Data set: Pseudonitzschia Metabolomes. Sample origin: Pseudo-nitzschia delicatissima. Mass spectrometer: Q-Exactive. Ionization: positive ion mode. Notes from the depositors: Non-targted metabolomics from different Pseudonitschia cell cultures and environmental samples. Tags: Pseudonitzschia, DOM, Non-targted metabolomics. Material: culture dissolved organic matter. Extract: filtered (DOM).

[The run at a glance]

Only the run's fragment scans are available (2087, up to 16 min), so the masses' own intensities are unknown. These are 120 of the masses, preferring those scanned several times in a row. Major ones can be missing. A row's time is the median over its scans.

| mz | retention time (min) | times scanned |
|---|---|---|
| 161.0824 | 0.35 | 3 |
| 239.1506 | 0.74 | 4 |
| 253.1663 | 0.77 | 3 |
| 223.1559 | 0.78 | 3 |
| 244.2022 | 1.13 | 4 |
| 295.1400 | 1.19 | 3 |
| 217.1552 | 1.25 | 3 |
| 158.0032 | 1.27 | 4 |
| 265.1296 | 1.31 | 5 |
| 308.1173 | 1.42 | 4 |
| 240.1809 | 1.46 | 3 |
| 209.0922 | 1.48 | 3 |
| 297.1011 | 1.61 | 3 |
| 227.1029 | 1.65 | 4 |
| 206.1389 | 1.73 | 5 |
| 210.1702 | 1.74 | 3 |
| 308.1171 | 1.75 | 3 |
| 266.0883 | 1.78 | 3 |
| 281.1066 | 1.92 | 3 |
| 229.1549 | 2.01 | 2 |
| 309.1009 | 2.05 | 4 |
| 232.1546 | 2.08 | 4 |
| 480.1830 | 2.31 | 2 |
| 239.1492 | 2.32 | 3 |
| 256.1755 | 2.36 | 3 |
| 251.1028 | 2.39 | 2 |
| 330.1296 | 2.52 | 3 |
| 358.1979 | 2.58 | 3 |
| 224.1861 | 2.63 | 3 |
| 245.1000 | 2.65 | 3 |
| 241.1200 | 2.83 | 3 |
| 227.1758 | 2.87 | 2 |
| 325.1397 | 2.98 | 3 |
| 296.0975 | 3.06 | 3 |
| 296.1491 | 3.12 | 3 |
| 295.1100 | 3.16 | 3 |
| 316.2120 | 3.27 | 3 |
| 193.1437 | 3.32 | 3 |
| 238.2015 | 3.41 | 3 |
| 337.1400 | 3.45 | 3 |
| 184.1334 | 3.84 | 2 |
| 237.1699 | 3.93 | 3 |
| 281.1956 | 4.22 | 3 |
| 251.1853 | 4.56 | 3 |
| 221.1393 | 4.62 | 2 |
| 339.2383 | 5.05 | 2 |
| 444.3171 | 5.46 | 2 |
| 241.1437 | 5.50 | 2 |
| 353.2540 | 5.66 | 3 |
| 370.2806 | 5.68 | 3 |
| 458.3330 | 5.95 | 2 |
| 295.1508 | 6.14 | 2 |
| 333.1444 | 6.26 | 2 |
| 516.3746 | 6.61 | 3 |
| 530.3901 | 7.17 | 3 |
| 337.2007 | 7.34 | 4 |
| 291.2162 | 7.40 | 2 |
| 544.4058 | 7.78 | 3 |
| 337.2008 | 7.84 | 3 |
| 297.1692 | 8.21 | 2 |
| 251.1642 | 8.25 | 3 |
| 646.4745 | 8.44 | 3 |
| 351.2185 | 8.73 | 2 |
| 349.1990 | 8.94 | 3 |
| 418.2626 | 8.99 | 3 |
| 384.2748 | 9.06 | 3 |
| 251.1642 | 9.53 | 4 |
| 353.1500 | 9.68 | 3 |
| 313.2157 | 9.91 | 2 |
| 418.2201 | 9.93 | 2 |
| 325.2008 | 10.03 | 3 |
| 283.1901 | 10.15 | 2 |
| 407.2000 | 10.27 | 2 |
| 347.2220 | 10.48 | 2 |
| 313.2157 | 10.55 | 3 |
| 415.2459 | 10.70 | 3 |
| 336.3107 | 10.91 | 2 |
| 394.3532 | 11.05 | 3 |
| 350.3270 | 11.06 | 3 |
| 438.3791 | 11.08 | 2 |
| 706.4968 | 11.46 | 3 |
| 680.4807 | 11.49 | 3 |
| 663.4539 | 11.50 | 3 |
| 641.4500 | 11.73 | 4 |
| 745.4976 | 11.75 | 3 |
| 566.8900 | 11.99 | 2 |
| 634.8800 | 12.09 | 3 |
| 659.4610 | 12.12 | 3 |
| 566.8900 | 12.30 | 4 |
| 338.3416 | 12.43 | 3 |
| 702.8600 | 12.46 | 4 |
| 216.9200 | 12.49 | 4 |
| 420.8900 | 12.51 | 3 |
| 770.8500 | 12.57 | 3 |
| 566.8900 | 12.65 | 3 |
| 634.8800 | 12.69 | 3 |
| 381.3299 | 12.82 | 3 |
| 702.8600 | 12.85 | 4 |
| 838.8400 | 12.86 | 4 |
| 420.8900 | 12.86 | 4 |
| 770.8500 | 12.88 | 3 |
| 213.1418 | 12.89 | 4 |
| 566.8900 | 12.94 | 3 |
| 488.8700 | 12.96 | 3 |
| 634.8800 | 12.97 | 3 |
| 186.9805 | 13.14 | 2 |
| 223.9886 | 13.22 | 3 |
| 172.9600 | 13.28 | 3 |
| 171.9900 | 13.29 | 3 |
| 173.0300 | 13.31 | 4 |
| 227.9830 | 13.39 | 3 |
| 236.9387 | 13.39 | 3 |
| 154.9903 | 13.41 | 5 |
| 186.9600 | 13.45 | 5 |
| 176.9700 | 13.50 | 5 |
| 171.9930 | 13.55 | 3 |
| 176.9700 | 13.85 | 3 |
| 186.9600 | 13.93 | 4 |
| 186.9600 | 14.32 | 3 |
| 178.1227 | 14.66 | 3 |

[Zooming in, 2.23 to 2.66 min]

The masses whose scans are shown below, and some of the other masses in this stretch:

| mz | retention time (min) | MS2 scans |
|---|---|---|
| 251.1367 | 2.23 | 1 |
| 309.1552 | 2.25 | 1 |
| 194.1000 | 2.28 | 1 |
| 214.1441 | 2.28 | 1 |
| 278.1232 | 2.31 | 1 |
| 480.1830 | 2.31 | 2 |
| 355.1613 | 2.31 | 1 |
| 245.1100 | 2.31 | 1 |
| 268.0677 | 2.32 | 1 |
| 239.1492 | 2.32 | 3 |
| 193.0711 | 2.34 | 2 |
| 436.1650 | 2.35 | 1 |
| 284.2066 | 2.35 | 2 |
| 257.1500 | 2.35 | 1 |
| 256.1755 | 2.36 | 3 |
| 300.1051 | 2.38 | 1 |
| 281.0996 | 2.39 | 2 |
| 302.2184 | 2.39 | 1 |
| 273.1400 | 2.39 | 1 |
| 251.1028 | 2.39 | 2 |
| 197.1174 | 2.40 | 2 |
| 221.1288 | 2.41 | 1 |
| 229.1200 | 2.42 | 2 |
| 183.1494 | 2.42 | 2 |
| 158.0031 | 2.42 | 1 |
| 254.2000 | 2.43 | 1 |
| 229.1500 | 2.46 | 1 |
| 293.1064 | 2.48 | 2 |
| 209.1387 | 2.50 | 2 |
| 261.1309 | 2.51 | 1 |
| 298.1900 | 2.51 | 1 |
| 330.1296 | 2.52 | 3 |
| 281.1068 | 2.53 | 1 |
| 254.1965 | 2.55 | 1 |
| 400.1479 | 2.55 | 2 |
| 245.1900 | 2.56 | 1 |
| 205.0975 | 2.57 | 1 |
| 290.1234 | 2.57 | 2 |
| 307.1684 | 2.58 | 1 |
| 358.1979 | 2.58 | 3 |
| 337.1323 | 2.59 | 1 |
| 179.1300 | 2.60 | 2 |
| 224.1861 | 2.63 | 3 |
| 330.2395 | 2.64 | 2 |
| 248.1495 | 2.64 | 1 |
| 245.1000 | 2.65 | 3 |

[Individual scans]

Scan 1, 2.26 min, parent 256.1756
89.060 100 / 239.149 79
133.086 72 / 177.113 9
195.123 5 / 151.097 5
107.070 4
pentaethylene glycol, OCCOCCOCCOCCOCCO; C10H22O6, [M+NH4]+. No standard was run.
Candidates for C10H22O6 [M+NH4]+, with the chance of each: 0.91 pentaethylene glycol, OCCOCCOCCOCCOCCO; 0.09 other
Peaks: 239.149 C10H23O6+ (NH3 lost); 195.123 C8H19O5+ (C2H7NO lost); 177.113 C8H17O4+; 151.097 C6H15O4+; 133.086 C6H13O3+; 107.070 C4H11O3+; 89.060 C4H9O2+

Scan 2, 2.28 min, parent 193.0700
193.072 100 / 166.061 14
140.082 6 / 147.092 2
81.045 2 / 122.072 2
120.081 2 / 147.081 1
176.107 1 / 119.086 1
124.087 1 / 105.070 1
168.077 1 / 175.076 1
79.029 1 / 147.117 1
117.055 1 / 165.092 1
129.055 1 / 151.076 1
C8H9N4O2+; most likely C8H8N4O2 as [M+H]+. No structure assigned.
Peaks: 193.072 C8H9N4O2+ (precursor); 166.061 C7H8N3O2+ (HCN lost); 122.072 C6H8N3+ (C2HNO2 lost); 81.045 C4H5N2+; 79.029 C4H3N2+

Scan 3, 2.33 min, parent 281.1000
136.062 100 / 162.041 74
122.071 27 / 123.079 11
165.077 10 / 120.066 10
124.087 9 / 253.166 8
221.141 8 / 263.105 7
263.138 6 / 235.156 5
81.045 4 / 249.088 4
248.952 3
Small ions: 162.041 C6H4N5O+, 136.062 C5H6N5+, 124.087 C6H10N3+, 122.071 C6H8N3+, 120.066 C4H10NO3+. Ranked ion formulas (unconfirmed): C10H13N6O4+ 0.17. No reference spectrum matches.

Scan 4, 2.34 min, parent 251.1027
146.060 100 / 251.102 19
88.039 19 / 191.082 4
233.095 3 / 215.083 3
C12H15N2O4+; most likely C12H14N2O4 as [M+H]+. No structure assigned.
Candidates for C12H14N2O4 [M+H]+, with the chance of each: 0.10 COC(=O)C(N)CC1(O)C(=O)Nc2ccccc21 (in silico); 0.90 other
Peaks: 251.102 C12H15N2O4+ (precursor); 191.082 C10H11N2O2+ (C2H4O2 lost); 146.060 C9H8NO+; 88.039 C3H6NO2+

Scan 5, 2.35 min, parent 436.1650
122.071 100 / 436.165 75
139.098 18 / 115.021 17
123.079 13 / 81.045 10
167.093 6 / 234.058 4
Small ions: 167.093 C7H11N4O+, 139.098 C6H11N4+, 122.071 C6H8N3+, 81.045 C4H5N2+. Ranked ion formulas (unconfirmed): C19H26N5O5S+ 0.42. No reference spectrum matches.

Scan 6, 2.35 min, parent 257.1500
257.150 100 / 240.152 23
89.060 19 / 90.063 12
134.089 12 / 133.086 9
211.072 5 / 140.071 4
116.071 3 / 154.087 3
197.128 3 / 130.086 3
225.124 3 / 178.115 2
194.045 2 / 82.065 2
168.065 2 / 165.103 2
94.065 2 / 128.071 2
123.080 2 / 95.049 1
Best ion formula, uncertain: C12H21N2O4+. A better scan would help confirm this.

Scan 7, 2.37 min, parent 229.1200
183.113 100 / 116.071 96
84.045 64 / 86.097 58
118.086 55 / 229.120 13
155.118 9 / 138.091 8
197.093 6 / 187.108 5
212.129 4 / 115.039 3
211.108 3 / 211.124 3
Small ions: 155.118 C8H15N2O+, 138.091 C8H12NO+, 118.086 C5H12NO2+, 116.071 C5H10NO2+, 86.097 C5H12N+, 84.045 C4H6NO+. No confident formula. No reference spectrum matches.

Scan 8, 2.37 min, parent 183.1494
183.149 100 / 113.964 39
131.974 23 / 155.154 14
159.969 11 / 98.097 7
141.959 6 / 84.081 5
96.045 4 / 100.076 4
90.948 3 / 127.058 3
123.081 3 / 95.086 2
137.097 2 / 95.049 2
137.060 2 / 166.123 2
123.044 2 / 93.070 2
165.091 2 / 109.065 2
Best ion formula, uncertain: C10H19N2O+. This spectrum alone may not be enough to confirm it.

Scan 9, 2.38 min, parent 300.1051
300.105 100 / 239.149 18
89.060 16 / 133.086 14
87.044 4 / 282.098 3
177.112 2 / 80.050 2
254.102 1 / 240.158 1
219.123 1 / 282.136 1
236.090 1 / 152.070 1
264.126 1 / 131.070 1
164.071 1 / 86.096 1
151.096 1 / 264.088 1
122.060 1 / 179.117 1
Small ions: 133.086 C6H13O3+, 89.060 C4H9O2+, 87.044 C4H7O2+, 80.050 C5H6N+. No confident formula. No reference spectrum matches.

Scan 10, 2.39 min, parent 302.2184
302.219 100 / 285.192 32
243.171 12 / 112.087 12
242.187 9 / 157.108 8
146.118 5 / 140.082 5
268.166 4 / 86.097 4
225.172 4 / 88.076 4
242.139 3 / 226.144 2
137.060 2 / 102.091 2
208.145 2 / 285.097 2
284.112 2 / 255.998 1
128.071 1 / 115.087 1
C13H28N5O3+; most likely C13H27N5O3 as [M+H]+. No structure assigned.
Peaks: 302.219 C13H28N5O3+ (precursor); 285.192 C13H25N4O3+ (NH3 lost); 243.171 C12H23N2O3+ (CH5N3 lost); 242.187 C12H24N3O2+ (CH4N2O lost); 208.145 C11H18N3O+; 157.108 C6H13N4O+; 146.118 C7H16NO2+; 140.082 C6H10N3O+; 137.060 C8H9O2+; 128.071 C6H10NO2+; 115.087 C5H11N2O+; 112.087 C5H10N3+; 102.091 C5H12NO+; 88.076 C4H10NO+; 86.097 C5H12N+

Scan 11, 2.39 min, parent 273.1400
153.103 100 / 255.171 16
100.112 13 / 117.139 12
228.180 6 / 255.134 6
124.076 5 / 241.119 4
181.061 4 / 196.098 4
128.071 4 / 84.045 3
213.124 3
Small ions: 153.103 C8H13N2O+, 124.076 C7H10NO+, 117.139 C6H17N2+, 100.112 C6H14N+. Ranked ion formulas (unconfirmed): C16H18FN2O+ 0.08. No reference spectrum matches.

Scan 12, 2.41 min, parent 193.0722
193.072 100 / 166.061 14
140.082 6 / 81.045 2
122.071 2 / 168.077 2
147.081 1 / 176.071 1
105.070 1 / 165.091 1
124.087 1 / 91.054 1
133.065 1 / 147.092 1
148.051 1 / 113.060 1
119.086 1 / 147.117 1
Ion formula C8H9N4O2+; adduct and structure open.
Candidates for C8H8N4O2 [M+H]+, with the chance of each: 0.23 6,7-dimethyl-1H-pteridine-2,4-dione, Cc1nc2[nH]c(=O)[nH]c(=O)c2nc1C; 0.16 7,8-dimethylpteridine-2,4-dione, Cc1cnc2c(=O)[nH]c(=O)nc-2n1C; 0.03 1,6-dimethylpteridine-2,4-dione, Cc1cnc2c(n1)c(=O)[nH]c(=O)n2C; 0.03 Cc1cn(C)c2nc(=O)[nH]c(=O)c-2n1 (in silico); 0.55 other
Peaks: 193.072 C8H9N4O2+ (precursor); 166.061 C7H8N3O2+ (HCN lost); 148.051 C7H6N3O+ (CH3NO lost); 122.071 C6H8N3+ (C2HNO2 lost); 81.045 C4H5N2+

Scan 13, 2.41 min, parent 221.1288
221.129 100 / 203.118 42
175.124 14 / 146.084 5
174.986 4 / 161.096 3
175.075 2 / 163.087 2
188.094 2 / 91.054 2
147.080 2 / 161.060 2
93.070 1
C12H17N2O2+; most likely C12H16N2O2 as [M+H]+. No structure assigned.
Peaks: 221.129 C12H17N2O2+ (precursor); 203.118 C12H15N2O+ (H2O lost); 175.124 C11H15N2+ (CH2O2 lost); 175.075 C11H11O2+ (CH6N2 lost); 163.087 C9H11N2O+ (C3H6O lost); 161.096 C11H13O+ (CH4N2O lost); 147.080 C10H11O+ (C2H6N2O lost); 146.084 C9H10N2+•; 91.054 C7H7+

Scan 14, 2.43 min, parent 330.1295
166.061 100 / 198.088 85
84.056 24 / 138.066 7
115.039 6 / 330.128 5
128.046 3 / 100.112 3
C13H20N3O7+; most likely C13H19N3O7 as [M+H]+. No structure assigned.
Candidates for C13H19N3O7 [M+H]+, with the chance of each: 0.12 COC(=O)CCC(=O)c1ncn(C2OC(CO)C(O)C2O)c1N (in silico); 0.88 other
Peaks: 330.128 C13H20N3O7+ (precursor); 198.088 C8H12N3O3+; 166.061 C7H8N3O2+; 138.066 C6H8N3O+; 115.039 C5H7O3+; 84.056 C3H6N3+

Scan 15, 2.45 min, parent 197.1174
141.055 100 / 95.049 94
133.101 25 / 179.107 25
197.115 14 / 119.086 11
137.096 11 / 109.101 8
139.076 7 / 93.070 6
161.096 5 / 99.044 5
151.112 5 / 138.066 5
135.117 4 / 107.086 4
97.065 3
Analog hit: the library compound | C=CCc1cc(OC)c(O)cc1C | [M+H]+ | delta +18.0106 | +H2O. Ion formula C11H17O3+. Treat the relationship as a lead only.
Peaks: 197.115 C11H17O3+ (precursor); 179.107 C11H15O2+ (H2O lost); 161.096 C11H13O+ (2 H2O lost); 151.112 C10H15O+ (CH2O2 lost); 141.055 C7H9O3+ (C4H8 lost); 139.076 C8H11O2+ (C3H6O lost); 137.096 C9H13O+ (C2H4O2 lost); 135.117 C10H15+ (CH2O3 lost); 133.101 C10H13+ (CH2O2 + H2O lost); 119.086 C9H11+ (C2H6O3 lost); 109.101 C8H13+ (C3H4O3 lost); 107.086 C8H11+ (C3H6O3 lost); 95.049 C6H7O+; 93.070 C7H9+

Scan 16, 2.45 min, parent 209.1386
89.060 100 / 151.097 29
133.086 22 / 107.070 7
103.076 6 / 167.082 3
Ion formula C9H21O5+; adduct and structure open.
Peaks: 151.097 C6H15O4+ (C3H6O lost); 133.086 C6H13O3+ (C3H8O2 lost); 107.070 C4H11O3+; 103.076 C5H11O2+; 89.060 C4H9O2+

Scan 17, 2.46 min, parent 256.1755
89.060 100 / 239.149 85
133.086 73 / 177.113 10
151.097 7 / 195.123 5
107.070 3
pentaethylene glycol, OCCOCCOCCOCCOCCO; C10H22O6, [M+NH4]+. No standard was run. Likely class: Organooxygen compounds.
Candidates for C10H22O6 [M+NH4]+, with the chance of each: 0.91 pentaethylene glycol, OCCOCCOCCOCCOCCO; 0.09 other
Peaks: 239.149 C10H23O6+ (NH3 lost); 195.123 C8H19O5+ (C2H7NO lost); 177.113 C8H17O4+; 151.097 C6H15O4+; 133.086 C6H13O3+; 89.060 C4H9O2+

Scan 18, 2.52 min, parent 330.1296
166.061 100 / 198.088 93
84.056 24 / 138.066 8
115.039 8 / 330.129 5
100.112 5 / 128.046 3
C13H20N3O7+; most likely C13H19N3O7 as [M+H]+. No structure assigned. Likely class: Pyrimidine nucleosides.
Candidates for C13H19N3O7 [M+H]+, with the chance of each: 0.12 COC(=O)CCC(=O)c1ncn(C2OC(CO)C(O)C2O)c1N (in silico); 0.88 other
Peaks: 330.129 C13H20N3O7+ (precursor); 198.088 C8H12N3O3+; 166.061 C7H8N3O2+; 138.066 C6H8N3O+; 115.039 C5H7O3+; 100.112 C6H14N+; 84.056 C3H6N3+

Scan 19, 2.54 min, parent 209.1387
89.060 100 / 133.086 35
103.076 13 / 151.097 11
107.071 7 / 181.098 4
C9H21O5+; most likely C9H20O5 as [M+H]+. No structure assigned.
Candidates for C9H20O5 [M+H]+, with the chance of each: 0.16 2-[2-[2-(2-hydroxyethoxy)ethoxy]ethoxy]propan-1-ol, CC(CO)OCCOCCOCCO (in silico); 0.06 COCCOCCOCCOCCO; 0.78 other
Peaks: 151.097 C6H15O4+ (C3H6O lost); 133.086 C6H13O3+ (C3H8O2 lost); 107.071 C4H11O3+; 103.076 C5H11O2+; 89.060 C4H9O2+

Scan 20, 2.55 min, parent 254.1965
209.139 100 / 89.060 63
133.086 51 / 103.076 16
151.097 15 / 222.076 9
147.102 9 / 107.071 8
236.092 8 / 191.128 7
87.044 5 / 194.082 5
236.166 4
C11H28NO5+; most likely C11H24O5 as [M+NH4]+. No structure assigned.
Peaks: 209.139 C9H21O5+ (C2H7N lost); 191.128 C9H19O4+; 151.097 C6H15O4+; 133.086 C6H13O3+; 107.071 C4H11O3+; 103.076 C5H11O2+; 89.060 C4H9O2+; 87.044 C4H7O2+

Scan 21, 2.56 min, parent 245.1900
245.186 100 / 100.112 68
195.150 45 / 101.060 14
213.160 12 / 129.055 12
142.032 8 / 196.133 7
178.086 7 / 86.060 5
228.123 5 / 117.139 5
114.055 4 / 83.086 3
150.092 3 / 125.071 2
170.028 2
No confident formula. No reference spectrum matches.

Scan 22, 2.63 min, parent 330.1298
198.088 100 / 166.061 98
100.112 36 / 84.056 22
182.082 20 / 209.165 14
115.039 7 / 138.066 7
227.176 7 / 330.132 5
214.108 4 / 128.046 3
C13H20N3O7+; most likely C13H19N3O7 as [M+H]+. No structure assigned.
Peaks: 330.132 C13H20N3O7+ (precursor); 214.108 C10H16NO4+; 198.088 C8H12N3O3+; 182.082 C9H12NO3+; 166.061 C7H8N3O2+; 138.066 C6H8N3O+; 115.039 C5H7O3+; 100.112 C6H14N+; 84.056 C3H6N3+

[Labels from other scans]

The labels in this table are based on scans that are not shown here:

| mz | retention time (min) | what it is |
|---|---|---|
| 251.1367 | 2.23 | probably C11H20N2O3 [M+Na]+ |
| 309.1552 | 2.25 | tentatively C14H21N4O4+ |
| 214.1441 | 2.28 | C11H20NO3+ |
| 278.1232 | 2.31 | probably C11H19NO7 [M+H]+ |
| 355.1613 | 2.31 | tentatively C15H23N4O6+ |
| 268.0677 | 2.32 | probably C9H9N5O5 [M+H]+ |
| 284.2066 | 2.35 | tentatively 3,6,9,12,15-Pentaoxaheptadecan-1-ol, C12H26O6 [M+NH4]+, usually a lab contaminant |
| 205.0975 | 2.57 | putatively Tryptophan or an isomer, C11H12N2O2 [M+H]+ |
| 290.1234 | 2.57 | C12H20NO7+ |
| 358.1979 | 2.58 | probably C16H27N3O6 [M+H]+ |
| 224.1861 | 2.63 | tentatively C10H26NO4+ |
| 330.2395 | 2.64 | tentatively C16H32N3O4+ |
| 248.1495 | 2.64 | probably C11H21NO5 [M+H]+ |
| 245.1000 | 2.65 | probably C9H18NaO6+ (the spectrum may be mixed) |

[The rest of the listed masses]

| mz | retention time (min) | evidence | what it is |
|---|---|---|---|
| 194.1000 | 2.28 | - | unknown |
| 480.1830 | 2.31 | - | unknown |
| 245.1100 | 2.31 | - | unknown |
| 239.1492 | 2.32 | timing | probably [M+H]+ of the molecule that gives 256.1755 (pentaethylene glycol), usually a lab contaminant |
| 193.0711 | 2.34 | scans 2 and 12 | probably C8H8N4O2 [M+H]+ |
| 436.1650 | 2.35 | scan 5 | unknown |
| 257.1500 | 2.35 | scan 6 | tentatively C12H21N2O4+ |
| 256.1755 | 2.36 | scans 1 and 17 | pentaethylene glycol, C10H22O6 [M+NH4]+, usually a lab contaminant |
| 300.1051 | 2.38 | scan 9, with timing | probably [M+Na]+ of the molecule that gives 278.1232 (C11H19NO7) |
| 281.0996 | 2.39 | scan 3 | unknown |
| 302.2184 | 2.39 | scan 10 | probably C13H27N5O3 [M+H]+ |
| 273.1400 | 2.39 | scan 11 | unknown |
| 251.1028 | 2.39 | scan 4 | probably C12H14N2O4 [M+H]+ |
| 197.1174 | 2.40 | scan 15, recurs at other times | C11H17O3+ (perhaps background, or a peak's tail) |
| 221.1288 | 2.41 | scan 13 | probably C12H16N2O2 [M+H]+ |
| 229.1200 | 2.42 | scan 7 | unknown |
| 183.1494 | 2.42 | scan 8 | tentatively C10H19N2O+ |
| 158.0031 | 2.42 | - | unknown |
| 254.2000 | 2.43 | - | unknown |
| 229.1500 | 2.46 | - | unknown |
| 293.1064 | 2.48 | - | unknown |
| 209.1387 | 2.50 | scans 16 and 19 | probably C9H20O5 [M+H]+ |
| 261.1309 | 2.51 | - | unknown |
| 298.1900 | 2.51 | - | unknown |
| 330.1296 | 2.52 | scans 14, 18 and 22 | probably C13H19N3O7 [M+H]+ |
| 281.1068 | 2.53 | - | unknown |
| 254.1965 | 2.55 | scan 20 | probably C11H24O5 [M+NH4]+ |
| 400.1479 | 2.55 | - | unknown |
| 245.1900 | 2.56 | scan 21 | unknown |
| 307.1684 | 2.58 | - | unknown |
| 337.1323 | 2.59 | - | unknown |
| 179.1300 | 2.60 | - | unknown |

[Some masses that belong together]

- At 2.31 min, 2 masses probably come from one molecule, C11H19NO7: 278.1232 [M+H]+ and 300.1051 [M+Na]+.
- At 2.36 min, 2 masses probably come from one molecule, pentaethylene glycol (C10H22O6), usually a lab contaminant: 256.1755 [M+NH4]+ and 239.1492 [M+H]+.